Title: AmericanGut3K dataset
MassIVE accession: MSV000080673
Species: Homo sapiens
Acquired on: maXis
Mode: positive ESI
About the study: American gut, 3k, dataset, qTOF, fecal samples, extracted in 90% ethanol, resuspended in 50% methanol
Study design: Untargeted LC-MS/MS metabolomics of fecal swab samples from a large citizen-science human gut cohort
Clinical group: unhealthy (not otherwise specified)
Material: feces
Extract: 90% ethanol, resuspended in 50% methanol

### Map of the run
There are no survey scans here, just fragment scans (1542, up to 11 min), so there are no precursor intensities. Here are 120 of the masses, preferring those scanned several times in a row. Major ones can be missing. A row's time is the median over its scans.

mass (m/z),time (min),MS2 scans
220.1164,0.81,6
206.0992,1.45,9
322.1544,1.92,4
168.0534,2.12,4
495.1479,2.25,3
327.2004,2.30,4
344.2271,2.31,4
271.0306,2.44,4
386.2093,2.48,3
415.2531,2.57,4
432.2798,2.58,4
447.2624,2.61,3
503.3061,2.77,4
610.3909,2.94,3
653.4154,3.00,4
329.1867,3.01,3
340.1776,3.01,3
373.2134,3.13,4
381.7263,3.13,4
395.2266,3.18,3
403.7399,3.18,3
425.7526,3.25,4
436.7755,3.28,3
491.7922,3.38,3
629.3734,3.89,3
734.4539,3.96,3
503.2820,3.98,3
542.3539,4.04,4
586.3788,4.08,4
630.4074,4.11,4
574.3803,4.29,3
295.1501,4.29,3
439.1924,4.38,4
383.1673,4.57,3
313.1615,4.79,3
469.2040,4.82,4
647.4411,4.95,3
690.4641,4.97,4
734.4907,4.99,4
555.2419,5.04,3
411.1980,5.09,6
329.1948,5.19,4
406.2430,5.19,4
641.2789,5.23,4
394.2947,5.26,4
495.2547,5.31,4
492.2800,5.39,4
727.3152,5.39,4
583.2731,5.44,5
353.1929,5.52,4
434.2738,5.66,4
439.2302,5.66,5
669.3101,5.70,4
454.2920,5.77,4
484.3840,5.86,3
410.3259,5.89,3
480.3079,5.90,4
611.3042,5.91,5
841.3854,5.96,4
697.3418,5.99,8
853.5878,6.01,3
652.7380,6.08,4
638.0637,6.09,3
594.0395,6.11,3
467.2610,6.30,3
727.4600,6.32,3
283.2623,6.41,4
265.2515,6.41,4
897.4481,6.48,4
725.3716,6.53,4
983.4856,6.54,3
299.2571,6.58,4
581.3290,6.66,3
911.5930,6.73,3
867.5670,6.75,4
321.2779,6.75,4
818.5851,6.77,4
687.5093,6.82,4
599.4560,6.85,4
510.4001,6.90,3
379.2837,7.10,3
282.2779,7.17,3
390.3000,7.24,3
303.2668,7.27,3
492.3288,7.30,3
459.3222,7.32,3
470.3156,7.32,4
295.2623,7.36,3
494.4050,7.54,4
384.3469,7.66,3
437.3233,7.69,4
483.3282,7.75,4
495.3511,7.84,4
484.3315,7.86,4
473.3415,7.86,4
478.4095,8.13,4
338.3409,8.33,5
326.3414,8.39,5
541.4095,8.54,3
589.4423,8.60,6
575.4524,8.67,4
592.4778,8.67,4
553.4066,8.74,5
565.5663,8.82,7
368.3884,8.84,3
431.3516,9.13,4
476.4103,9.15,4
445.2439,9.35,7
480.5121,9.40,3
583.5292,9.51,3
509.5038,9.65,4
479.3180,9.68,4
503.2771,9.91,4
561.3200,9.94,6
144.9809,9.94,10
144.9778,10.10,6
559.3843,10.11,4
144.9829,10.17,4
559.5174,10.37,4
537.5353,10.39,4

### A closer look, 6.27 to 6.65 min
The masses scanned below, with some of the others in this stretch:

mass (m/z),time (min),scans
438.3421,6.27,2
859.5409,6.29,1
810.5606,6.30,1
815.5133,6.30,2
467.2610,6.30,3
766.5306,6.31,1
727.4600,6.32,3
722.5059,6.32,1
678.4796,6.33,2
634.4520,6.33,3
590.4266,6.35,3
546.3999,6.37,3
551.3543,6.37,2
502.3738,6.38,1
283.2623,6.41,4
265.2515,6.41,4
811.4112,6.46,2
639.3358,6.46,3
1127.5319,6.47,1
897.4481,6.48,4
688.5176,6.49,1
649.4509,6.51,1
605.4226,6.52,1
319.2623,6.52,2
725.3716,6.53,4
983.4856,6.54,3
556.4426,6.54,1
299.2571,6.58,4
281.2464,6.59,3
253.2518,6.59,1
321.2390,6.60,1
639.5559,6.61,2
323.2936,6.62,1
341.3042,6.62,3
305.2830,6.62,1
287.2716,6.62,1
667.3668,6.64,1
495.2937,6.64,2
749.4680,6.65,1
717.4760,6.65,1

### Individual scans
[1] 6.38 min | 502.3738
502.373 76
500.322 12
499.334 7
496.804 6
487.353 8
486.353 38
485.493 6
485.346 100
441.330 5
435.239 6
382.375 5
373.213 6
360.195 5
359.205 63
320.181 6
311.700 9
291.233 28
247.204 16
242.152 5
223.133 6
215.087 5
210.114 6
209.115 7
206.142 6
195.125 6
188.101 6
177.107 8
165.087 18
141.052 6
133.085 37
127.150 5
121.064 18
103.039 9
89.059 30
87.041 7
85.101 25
Neutral losses: NH3 to 485.346. Fragment formulas: 485.346 C27H49O7+, 359.205 C18H31O7+, 121.064 C8H9O+, 85.101 C6H13+. Ion formula probably C27H52NO7+. Estimated probability 0.84.
Possible structures for C27H48O7 [M+NH4]+ (probability):
  CCCCCCCCCc1ccc(OCCOCCOCCOCCOCCOCCO)cc1 (0.37)
  CCCCCCCCCc1ccccc1OCCOCCOCCOCCOCCOCCO (0.31)
  not listed (0.32)

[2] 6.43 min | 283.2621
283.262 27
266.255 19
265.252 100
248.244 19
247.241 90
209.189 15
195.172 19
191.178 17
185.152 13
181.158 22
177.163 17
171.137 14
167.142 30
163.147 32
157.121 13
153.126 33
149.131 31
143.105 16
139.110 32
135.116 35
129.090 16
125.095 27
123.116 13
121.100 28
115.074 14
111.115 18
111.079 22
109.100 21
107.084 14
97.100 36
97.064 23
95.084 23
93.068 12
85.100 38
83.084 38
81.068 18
Neutral losses: H2O to 265.252, 2 H2O to 247.241. Ion formula C18H35O2+; adduct and structure open. This scan alone may not settle the call. Estimated probability 0.98.

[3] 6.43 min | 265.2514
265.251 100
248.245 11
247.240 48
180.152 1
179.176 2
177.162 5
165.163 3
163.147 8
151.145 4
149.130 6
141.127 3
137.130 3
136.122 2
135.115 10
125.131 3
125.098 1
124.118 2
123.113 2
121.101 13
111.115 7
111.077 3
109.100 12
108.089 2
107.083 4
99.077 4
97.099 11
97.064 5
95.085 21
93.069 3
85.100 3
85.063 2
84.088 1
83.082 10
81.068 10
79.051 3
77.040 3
Neutral losses: H2O to 247.240. Ion formula C18H33O+; adduct and structure open. This scan alone may not settle the call. Estimated probability 0.98.

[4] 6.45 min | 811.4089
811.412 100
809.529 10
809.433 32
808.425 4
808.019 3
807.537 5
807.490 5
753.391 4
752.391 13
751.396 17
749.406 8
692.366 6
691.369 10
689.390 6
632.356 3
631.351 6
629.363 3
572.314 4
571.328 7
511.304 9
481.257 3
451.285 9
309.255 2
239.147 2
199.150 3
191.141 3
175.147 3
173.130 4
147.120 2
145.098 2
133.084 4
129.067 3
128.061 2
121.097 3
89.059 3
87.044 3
Ion formula probably C41H63O16+. This scan alone may not settle the call.

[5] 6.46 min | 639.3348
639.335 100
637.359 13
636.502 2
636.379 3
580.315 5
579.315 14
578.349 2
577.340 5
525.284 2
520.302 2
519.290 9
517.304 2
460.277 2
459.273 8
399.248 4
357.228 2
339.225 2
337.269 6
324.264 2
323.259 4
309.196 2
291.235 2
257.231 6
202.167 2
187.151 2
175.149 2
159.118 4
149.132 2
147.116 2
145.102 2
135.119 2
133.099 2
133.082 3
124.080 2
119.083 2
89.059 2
Neutral losses: C2H4O2 to 579.315, C6H12O6 to 459.273. Ion formula probably C31H52NaO12+. This scan alone may not settle the call.

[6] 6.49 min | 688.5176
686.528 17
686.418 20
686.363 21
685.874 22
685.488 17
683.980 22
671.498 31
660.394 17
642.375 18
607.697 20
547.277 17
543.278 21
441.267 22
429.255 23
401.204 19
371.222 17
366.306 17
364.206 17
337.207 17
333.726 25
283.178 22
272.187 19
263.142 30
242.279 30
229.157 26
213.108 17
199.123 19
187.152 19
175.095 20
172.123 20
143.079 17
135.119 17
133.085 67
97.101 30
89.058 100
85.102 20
Ion formula C34H74NO12+; adduct and structure open. This scan alone may not settle the call.

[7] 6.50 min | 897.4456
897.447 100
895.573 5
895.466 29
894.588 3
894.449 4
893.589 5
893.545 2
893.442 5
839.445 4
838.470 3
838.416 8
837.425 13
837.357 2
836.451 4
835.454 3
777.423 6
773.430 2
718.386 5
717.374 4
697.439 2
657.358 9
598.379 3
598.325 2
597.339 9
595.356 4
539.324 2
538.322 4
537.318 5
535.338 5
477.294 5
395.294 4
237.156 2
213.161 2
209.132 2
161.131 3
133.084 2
Neutral losses: C2H4O2 to 837.425. Ion formula probably C43H70NaO18+. This scan alone may not settle the call. Estimated probability 0.71.

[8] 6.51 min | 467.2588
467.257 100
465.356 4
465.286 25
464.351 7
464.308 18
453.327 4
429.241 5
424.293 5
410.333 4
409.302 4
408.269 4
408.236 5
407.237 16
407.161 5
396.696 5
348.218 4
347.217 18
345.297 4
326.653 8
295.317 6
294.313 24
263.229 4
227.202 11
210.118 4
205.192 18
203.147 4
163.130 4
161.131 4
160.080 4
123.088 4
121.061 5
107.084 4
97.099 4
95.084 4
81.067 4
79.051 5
Neutral losses: C2H4O2 to 407.237. Ion formula probably C23H40NaO8+. This scan alone may not settle the call.

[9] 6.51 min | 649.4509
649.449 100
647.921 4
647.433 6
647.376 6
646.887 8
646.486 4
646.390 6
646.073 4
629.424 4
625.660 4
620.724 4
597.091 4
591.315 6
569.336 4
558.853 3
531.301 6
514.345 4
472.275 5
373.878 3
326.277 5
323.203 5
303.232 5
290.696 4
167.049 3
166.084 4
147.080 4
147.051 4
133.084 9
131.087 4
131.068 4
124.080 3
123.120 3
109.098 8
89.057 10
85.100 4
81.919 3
Ion formula probably C32H66NaO11+. This scan alone may not settle the call.

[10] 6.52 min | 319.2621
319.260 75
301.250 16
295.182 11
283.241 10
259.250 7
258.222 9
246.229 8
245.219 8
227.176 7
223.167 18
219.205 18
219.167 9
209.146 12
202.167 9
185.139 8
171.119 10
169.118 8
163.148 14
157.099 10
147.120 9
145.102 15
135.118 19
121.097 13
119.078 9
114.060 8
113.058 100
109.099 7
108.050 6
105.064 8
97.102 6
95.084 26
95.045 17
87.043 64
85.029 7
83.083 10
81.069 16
Neutral losses: H2O to 301.250. Low-mass fragments fit 163.148 C12H19+, 135.118 C10H15+, 87.043 C4H7O2+, 85.029 C4H5O2+, 81.069 C6H9+. Formula: undetermined. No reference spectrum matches.

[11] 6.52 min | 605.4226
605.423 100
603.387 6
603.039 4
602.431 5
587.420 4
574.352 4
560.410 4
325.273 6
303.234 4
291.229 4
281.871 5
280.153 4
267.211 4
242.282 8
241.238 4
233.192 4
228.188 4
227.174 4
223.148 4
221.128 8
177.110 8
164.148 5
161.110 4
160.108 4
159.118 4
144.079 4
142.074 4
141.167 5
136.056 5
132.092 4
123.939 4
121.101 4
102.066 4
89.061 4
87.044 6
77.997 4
Ion formula probably C30H62NaO10+. This scan alone may not settle the call.

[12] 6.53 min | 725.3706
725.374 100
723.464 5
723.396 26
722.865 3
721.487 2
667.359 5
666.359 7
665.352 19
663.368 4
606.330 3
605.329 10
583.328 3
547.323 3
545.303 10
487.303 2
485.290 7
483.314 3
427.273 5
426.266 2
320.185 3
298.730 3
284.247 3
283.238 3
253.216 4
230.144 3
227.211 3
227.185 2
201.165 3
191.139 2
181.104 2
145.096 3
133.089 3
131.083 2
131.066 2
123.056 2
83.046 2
Neutral losses: C2H4O2 to 665.352, C6H12O6 to 545.303. Ion formula probably C35H58NaO14+. This scan alone may not settle the call.

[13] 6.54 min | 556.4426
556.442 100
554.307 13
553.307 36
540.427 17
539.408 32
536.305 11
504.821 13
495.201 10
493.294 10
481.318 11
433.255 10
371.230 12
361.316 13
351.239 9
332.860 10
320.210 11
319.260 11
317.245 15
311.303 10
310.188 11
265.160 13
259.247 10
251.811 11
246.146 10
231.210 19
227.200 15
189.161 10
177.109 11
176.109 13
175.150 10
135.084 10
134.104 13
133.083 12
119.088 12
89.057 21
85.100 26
Ion formula probably C28H62NO9+. This scan alone may not settle the call.

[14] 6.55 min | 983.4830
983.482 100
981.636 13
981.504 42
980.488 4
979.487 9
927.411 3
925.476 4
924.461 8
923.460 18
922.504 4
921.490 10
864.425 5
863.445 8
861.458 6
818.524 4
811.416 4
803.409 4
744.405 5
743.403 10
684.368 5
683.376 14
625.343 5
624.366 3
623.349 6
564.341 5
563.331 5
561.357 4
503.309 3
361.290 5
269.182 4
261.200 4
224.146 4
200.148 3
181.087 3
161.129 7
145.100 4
Neutral losses: C2H4O2 to 923.460. Ion formula probably C47H76NaO20+. This scan alone may not settle the call. Estimated probability 0.81.

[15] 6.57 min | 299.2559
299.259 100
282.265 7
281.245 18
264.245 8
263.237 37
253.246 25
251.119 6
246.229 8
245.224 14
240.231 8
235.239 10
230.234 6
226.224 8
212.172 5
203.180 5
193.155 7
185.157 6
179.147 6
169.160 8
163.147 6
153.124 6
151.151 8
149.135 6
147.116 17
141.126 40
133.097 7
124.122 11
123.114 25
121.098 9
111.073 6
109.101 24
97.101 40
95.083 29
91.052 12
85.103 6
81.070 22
Neutral losses: H2O to 281.245, 3 H2O to 245.224, CH2O2 + H2O to 235.239. Ion formula C18H35O3+; adduct and structure open. This scan alone may not settle the call.

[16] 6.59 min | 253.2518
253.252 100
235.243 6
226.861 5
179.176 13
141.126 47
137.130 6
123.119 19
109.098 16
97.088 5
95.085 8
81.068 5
Ion formula probably C17H33O+. This scan alone may not settle the call.

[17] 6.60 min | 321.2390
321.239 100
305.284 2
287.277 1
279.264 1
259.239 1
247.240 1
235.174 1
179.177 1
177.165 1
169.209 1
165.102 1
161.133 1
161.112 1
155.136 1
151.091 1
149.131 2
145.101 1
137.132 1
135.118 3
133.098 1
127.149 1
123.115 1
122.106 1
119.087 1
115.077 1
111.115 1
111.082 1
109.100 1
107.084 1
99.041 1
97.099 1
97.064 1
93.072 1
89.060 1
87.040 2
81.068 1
Neutral losses: C2H2O3 to 247.240. Ion formula probably C18H34NaO3+. This scan alone may not settle the call.

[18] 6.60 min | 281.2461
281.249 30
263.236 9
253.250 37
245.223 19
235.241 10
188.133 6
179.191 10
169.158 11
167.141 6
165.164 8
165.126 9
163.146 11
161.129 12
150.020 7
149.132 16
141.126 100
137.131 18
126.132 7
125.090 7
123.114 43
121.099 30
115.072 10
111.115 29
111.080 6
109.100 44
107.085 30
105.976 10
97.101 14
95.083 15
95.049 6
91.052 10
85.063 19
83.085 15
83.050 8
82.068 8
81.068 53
Neutral losses: CO to 253.250. Ion formula C18H33O2+; adduct and structure open. This scan alone may not settle the call.

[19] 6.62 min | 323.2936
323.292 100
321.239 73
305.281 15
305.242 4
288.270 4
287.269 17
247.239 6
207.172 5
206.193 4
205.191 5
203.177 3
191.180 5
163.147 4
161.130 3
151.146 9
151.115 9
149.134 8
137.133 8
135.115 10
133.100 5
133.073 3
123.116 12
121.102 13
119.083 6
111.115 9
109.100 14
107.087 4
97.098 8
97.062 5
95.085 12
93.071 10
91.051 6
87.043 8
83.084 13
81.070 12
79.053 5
Neutral losses: H2O to 305.281. Ion formula C21H39O2+; adduct and structure open. This scan alone may not settle the call.

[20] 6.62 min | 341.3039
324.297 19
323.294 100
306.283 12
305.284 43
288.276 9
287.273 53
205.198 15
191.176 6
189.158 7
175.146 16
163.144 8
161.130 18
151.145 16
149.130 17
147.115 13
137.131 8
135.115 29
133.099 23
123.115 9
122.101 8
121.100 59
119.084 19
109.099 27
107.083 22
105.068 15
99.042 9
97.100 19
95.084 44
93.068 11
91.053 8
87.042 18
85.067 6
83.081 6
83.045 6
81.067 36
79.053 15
Neutral losses: H2O to 323.294, 2 H2O to 305.284, 3 H2O to 287.273. Ion formula C21H41O3+; adduct and structure open. This scan alone may not settle the call.

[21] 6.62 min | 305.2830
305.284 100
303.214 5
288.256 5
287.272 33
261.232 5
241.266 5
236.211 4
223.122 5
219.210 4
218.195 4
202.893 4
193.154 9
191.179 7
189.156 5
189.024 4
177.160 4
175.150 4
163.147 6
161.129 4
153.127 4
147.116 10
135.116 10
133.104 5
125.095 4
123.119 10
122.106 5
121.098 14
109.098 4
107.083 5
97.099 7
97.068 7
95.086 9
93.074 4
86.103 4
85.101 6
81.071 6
Neutral losses: H2O to 287.272. Assigned ions: 287.272 C21H35+, 147.116 C11H15+, 135.116 C10H15+. Ion formula C21H37O+; adduct and structure open.

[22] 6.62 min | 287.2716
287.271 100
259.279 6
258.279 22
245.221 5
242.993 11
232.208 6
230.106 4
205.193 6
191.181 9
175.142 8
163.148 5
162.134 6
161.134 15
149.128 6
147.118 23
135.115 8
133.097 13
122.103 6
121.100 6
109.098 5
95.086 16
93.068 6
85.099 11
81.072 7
Ion formula C21H35+; adduct and structure open. This scan alone may not settle the call.

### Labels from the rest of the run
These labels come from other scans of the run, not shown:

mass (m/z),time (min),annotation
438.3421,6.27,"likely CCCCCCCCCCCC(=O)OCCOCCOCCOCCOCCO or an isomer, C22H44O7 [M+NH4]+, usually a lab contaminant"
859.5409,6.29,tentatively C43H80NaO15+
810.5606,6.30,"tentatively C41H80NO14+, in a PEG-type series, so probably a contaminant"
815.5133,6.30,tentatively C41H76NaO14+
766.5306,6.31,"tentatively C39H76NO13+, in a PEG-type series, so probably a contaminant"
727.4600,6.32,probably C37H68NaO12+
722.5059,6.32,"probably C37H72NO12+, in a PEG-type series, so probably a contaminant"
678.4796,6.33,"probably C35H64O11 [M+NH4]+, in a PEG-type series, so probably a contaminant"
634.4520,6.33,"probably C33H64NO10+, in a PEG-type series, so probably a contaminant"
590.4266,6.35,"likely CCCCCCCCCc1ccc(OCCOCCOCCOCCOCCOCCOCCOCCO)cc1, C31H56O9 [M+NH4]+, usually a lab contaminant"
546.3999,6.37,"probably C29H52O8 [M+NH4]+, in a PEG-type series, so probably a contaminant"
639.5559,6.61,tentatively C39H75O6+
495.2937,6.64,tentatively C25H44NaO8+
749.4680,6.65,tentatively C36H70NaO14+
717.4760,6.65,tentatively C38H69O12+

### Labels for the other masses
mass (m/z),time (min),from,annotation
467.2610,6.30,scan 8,tentatively C23H40NaO8+
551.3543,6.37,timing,"probably [M+Na]+ of the molecule that gives 546.3999 (C29H52O8), in a PEG-type series, so probably a contaminant"
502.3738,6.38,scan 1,"tentatively C27H52NO7+, in a PEG-type series, so probably a contaminant"
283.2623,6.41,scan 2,probably C18H35O2+
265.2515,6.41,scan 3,probably C18H33O+
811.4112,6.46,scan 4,tentatively C41H63O16+
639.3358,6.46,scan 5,tentatively C31H52NaO12+
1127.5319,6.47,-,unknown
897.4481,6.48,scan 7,tentatively C43H70NaO18+
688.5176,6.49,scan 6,probably C34H74NO12+
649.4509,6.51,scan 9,tentatively C32H66NaO11+
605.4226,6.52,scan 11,tentatively C30H62NaO10+
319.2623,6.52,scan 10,unknown
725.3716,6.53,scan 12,tentatively C35H58NaO14+
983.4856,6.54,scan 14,tentatively C47H76NaO20+
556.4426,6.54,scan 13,tentatively C28H62NO9+
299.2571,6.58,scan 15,probably C18H35O3+
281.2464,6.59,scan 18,probably C18H33O2+
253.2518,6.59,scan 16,tentatively C17H33O+
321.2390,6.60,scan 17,tentatively C18H34NaO3+
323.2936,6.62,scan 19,probably C21H39O2+
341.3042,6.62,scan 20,probably C21H41O3+
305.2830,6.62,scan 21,probably C21H37O+
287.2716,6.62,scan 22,probably C21H35+
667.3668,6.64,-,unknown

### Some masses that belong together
- At 6.37 min, 2 masses probably come from one molecule, C29H52O8, in a PEG-type series, so probably a contaminant: 546.3999 [M+NH4]+ and 551.3543 [M+Na]+.